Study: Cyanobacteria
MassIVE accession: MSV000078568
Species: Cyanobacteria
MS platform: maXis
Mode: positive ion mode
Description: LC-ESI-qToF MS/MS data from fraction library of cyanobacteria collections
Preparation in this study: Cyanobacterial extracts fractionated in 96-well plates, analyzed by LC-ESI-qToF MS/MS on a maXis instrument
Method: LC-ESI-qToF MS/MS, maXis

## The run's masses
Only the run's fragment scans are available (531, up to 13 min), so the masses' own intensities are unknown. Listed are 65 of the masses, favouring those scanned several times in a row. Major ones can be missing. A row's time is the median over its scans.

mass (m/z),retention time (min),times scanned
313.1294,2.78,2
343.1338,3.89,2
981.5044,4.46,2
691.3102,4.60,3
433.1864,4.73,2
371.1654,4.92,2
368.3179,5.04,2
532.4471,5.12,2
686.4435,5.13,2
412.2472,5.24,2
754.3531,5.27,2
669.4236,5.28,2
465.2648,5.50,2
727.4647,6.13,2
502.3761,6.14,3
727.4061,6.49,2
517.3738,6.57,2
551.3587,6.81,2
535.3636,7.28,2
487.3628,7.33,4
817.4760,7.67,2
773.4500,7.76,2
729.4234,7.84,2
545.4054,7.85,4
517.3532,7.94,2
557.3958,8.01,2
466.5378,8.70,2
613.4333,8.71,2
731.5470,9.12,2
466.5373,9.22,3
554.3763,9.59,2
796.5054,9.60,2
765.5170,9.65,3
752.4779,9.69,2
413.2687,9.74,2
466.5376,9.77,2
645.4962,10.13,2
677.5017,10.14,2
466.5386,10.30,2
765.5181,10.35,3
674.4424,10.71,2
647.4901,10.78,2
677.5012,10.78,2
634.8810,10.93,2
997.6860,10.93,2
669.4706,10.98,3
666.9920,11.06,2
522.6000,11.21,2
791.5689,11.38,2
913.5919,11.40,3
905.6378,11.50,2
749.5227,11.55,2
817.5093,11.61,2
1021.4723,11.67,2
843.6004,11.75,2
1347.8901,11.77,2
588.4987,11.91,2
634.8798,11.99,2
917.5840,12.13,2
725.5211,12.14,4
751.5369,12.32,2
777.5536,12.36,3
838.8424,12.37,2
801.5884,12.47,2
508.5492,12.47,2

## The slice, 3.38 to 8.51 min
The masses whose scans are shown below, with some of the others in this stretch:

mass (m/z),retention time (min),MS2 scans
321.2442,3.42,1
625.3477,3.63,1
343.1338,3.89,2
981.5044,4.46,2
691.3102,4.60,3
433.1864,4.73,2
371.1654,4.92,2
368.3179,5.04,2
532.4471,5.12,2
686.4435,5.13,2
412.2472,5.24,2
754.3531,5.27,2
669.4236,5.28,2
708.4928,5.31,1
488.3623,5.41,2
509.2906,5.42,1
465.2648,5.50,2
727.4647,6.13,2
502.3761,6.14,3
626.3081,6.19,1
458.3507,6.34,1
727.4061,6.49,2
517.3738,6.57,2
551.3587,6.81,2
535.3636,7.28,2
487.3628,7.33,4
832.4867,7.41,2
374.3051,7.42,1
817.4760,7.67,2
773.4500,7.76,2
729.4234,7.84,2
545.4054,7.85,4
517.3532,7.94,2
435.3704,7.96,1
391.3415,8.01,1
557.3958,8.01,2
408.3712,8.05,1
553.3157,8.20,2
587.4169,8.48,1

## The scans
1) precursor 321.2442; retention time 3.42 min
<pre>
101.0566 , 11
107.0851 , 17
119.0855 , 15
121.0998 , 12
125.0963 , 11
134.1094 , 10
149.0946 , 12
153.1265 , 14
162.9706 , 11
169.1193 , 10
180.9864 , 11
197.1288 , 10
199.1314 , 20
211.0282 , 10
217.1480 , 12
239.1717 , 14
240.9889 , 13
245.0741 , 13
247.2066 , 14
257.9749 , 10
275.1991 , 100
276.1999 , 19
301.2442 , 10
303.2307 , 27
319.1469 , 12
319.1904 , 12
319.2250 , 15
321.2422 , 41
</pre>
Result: Tentative composition C20H33O3+. Confidence 0.87.
Peak formulas, by exact mass:
- 107.0851 C8H11+
- 119.0855 C9H11+
- 121.0998 C9H13+
- 125.0963 C8H13O+ loss of C12H20O2
- 149.0946 C10H13O+ loss of C10H20O2
- 153.1265 C10H17O+ loss of C10H16O2
- 199.1314 C11H19O3+ loss of C9H14
- 247.2066 C17H27O+ loss of C3H6O2
- 275.1991 C18H27O2+ loss of C2H6O
- 303.2307 C20H31O2+ loss of H2O
- 321.2422 C20H33O3+ precursor

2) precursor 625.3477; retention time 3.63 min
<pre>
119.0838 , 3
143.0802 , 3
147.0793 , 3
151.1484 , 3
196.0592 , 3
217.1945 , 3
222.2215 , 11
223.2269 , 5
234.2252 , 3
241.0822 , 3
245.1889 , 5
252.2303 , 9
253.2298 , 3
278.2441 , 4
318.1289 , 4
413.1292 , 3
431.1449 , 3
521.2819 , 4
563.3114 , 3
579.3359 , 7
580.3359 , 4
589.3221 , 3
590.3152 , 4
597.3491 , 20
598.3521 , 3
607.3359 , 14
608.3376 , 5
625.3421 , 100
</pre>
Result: Tentative composition C30H49N4O10+. Confidence 0.61.
Peak formulas, by exact mass:
- 119.0838 C9H11+
- 143.0802 C6H11N2O2+
- 147.0793 C10H11O+
- 151.1484 C11H19+
- 196.0592 C9H10NO4+
- 217.1945 C16H25+
- 222.2215 C15H28N+
- 241.0822 C10H13N2O5+
- 245.1889 C17H25O+
- 252.2303 C16H30NO+
- 253.2298 C15H29N2O+
- 278.2441 C13H32N3O3+
- 413.1292 C16H21N4O9+
- 431.1449 C16H23N4O10+ loss of C14H26
- 563.3114 C28H43N4O8+ loss of C2H6O2
- 579.3359 C29H47N4O8+ loss of CH2O2
- 589.3221 C30H45N4O8+ loss of 2 H2O
- 597.3491 C29H49N4O9+ loss of CO
- 607.3359 C30H47N4O9+ loss of H2O
- 625.3421 C30H49N4O10+ precursor

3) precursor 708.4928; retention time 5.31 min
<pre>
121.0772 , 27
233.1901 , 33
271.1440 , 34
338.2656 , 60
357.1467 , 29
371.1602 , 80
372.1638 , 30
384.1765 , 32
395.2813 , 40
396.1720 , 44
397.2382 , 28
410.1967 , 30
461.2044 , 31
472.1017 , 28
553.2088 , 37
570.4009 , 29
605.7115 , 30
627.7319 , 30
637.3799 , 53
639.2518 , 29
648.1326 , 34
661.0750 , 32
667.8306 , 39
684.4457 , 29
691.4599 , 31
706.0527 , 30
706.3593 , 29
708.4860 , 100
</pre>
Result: Tentative composition C36H70NO12+. This ion alone may not settle the call. Much of the strong signal is not assigned to this ion.

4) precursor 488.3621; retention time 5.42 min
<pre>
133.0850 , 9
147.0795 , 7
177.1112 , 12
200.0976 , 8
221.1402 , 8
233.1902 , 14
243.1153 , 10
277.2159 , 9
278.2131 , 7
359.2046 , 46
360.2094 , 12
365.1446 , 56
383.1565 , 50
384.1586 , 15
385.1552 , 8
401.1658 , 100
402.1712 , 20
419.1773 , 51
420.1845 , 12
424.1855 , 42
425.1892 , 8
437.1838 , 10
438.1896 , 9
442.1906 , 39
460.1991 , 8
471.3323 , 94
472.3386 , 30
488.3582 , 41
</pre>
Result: Ion formula C26H50NO7+; adduct and structure open. A better scan would help confirm this. Much of the strong signal is not assigned to this ion.

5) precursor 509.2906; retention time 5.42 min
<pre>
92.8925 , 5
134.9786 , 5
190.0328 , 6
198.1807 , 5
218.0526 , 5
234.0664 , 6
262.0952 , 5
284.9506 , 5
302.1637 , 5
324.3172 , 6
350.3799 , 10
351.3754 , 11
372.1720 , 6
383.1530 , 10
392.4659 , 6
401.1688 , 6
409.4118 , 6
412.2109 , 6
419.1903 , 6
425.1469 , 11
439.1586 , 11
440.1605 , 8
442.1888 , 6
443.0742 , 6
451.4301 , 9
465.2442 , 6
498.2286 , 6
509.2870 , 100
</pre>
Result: Tentative composition C26H46KO7+. This ion alone may not settle the call.

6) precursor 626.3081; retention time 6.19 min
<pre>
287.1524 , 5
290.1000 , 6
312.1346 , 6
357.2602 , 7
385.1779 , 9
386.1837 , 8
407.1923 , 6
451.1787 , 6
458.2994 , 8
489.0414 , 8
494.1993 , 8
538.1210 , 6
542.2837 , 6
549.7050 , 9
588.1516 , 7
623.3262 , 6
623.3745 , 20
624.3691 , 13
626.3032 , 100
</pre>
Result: Tentative composition C36H41N4O6+. What was isolated is the M+1 isotope of that ion.

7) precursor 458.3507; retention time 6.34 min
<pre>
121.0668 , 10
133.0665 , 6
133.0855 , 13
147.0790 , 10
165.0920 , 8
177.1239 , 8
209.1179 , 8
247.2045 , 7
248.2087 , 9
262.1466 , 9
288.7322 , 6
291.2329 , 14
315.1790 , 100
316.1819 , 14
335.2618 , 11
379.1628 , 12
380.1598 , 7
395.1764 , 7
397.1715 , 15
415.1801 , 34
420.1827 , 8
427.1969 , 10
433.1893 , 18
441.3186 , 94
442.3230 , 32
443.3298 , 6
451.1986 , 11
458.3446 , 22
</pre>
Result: Tentative composition C25H48NO6+. A better scan would help confirm this. Confidence 0.69.
Chance of each structure for C25H44O6 [M+NH4]+:
- CCCCCCC(C)(C)c1ccc(OCCOCCOCCOCCOCCO)cc1 (0.26)
- CCCCCCCCCc1ccc(OCCOCCOCCOCCOCCO)cc1 (0.03)
- something else (0.71)
Peak formulas, by exact mass:
- 133.0665 C9H9O+
- 147.0790 C10H11O+
- 165.0920 C10H13O2+
- 209.1179 C12H17O3+
- 247.2045 C17H27O+
- 315.1790 C16H27O6+ loss of C9H21N
- 441.3186 C25H45O6+ loss of NH3
- 458.3446 C25H48NO6+ precursor

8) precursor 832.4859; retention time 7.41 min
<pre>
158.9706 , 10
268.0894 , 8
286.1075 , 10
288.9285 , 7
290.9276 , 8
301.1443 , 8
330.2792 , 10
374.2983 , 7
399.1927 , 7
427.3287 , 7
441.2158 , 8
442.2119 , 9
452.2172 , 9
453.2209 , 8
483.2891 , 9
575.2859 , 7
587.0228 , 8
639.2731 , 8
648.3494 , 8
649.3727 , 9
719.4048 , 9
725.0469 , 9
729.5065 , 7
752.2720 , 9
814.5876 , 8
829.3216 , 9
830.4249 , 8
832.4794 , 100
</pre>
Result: Tentative composition C44H67N5NaO9+. A better scan would help confirm this. Confidence 0.72.
Chance of each structure for C44H67N5O9 [M+Na]+:
- Pitipeptolide B, C=CCCCC1OC(=O)CNC(=O)C(C(C)CC)NC(=O)C2CCCN2C(=O)C(C(C)CC)OC(=O)C(Cc2ccccc2)N(C)C(=O)C(C(C)C)NC(=O)C1(C)C (0.24)
- something else (0.76)

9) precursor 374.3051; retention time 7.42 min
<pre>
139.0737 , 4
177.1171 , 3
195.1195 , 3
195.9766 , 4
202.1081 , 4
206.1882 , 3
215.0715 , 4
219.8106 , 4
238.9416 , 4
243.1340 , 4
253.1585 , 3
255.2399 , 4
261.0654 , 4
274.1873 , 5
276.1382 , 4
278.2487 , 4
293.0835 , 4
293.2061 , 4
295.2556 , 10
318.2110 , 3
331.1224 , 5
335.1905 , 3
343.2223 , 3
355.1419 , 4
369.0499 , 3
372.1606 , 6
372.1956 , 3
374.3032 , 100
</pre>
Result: Tentative composition C24H40NO2+. A better scan would help confirm this.

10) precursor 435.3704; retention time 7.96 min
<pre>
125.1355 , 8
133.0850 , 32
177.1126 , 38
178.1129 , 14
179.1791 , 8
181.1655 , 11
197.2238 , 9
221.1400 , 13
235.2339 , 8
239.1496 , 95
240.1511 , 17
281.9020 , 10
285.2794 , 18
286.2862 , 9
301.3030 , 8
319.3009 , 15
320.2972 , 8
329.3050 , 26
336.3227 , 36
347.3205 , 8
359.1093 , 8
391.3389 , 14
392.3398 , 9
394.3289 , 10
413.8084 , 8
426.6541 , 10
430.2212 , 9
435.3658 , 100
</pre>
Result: Tentative composition C24H51O6+. Confidence 0.58.
Chance of each structure for C24H50O6 [M+H]+:
- CCCCCCCCCCCCCCOCCOCCOCCOCCOCCO (0.38)
- something else (0.62)
Peak formulas, by exact mass:
- 179.1791 C13H23+
- 239.1496 C10H23O6+ loss of C14H28
- 285.2794 C18H37O2+ loss of C6H14O4
- 319.3009 C22H39O+
- 329.3050 C20H41O3+ loss of C4H10O3
- 391.3389 C22H47O5+ loss of C2H4O
- 435.3658 C24H51O6+ precursor

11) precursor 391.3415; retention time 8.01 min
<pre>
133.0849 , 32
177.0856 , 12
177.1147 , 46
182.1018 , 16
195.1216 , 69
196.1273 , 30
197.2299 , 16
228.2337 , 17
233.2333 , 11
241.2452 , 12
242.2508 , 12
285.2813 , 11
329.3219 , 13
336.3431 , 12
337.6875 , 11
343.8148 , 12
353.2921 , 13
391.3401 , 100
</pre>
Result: Ion C22H47O5+, likely [M+H]+ of C22H46O5; structure open.

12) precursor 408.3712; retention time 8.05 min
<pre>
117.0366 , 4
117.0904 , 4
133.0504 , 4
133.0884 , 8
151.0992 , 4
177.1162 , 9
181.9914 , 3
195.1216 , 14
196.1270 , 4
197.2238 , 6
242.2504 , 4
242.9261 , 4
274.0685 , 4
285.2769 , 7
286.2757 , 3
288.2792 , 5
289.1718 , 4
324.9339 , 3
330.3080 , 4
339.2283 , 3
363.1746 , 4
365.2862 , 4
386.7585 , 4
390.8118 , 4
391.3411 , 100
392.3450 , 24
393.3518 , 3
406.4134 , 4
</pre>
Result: Comes out with scan 11, and the two masses fit one molecule, C22H46O5, as [M+H]+ there and [M+NH4]+ here. [M+NH4]+ of C22H46O5; a weak lead is 2-[2-[2-(2-tetradecoxyethoxy)ethoxy]ethoxy]ethanol, CCCCCCCCCCCCCCOCCOCCOCCOCCO or something close to it. Confidence 0.58.
Peak formulas, by exact mass:
- 195.1216 C8H19O5+
- 391.3411 C22H47O5+ loss of NH3

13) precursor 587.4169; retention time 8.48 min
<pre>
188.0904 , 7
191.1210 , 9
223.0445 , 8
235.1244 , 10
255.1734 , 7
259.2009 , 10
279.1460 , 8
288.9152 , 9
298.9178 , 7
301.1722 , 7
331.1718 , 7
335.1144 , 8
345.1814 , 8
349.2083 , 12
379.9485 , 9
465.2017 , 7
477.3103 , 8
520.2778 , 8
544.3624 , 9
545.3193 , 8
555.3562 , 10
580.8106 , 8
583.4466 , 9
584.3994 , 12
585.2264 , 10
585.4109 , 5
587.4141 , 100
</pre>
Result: Tentative composition C30H60NaO9+. This ion alone may not settle the call.

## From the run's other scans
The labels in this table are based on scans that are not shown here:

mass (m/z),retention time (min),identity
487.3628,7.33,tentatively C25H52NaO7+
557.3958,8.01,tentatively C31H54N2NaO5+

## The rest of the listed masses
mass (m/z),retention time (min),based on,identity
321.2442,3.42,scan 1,tentatively C20H33O3+
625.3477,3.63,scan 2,tentatively C30H49N4O10+
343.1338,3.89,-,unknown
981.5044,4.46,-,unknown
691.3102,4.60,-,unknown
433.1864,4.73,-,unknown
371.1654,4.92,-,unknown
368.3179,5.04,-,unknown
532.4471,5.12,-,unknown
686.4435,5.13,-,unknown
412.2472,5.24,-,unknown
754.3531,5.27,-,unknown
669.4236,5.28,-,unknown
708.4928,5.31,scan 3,tentatively C36H70NO12+ (the spectrum may be mixed)
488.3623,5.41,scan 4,probably C26H50NO7+ (the spectrum may be mixed)
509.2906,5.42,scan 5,tentatively C26H46KO7+
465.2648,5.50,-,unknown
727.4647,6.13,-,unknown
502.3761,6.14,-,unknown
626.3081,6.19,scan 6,perhaps an isotope peak of C36H41N4O6+
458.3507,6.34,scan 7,tentatively C25H48NO6+
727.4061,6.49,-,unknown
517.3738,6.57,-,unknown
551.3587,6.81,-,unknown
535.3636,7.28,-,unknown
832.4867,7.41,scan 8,tentatively C44H67N5NaO9+
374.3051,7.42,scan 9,tentatively C24H40NO2+
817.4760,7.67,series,"likely a PEG-type polymer or detergent, in a series 44.026 Da apart in neutral mass"
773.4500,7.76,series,"likely a PEG-type polymer or detergent, in a series 44.026 Da apart in neutral mass"
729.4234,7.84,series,"likely a PEG-type polymer or detergent, in a series 44.026 Da apart in neutral mass"
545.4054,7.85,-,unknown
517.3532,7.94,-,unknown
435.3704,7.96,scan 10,tentatively C24H51O6+
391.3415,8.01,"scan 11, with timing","probably [M+H]+ of the molecule that gives 408.3712 (C22H46O5), usually a lab contaminant"
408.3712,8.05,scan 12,"tentatively 2-[2-[2-(2-tetradecoxyethoxy)ethoxy]ethoxy]ethanol or an isomer, C22H46O5 [M+NH4]+, usually a lab contaminant"
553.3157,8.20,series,"likely a PEG-type polymer or detergent, in a series 44.026 Da apart in neutral mass"
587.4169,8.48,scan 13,tentatively C30H60NaO9+

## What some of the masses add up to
- At 8.05 min, 2 masses probably come from one molecule, tentatively 2-[2-[2-(2-tetradecoxyethoxy)ethoxy]ethoxy]ethanol or an isomer (C22H46O5), usually a lab contaminant: 408.3712 [M+NH4]+ and 391.3415 [M+H]+.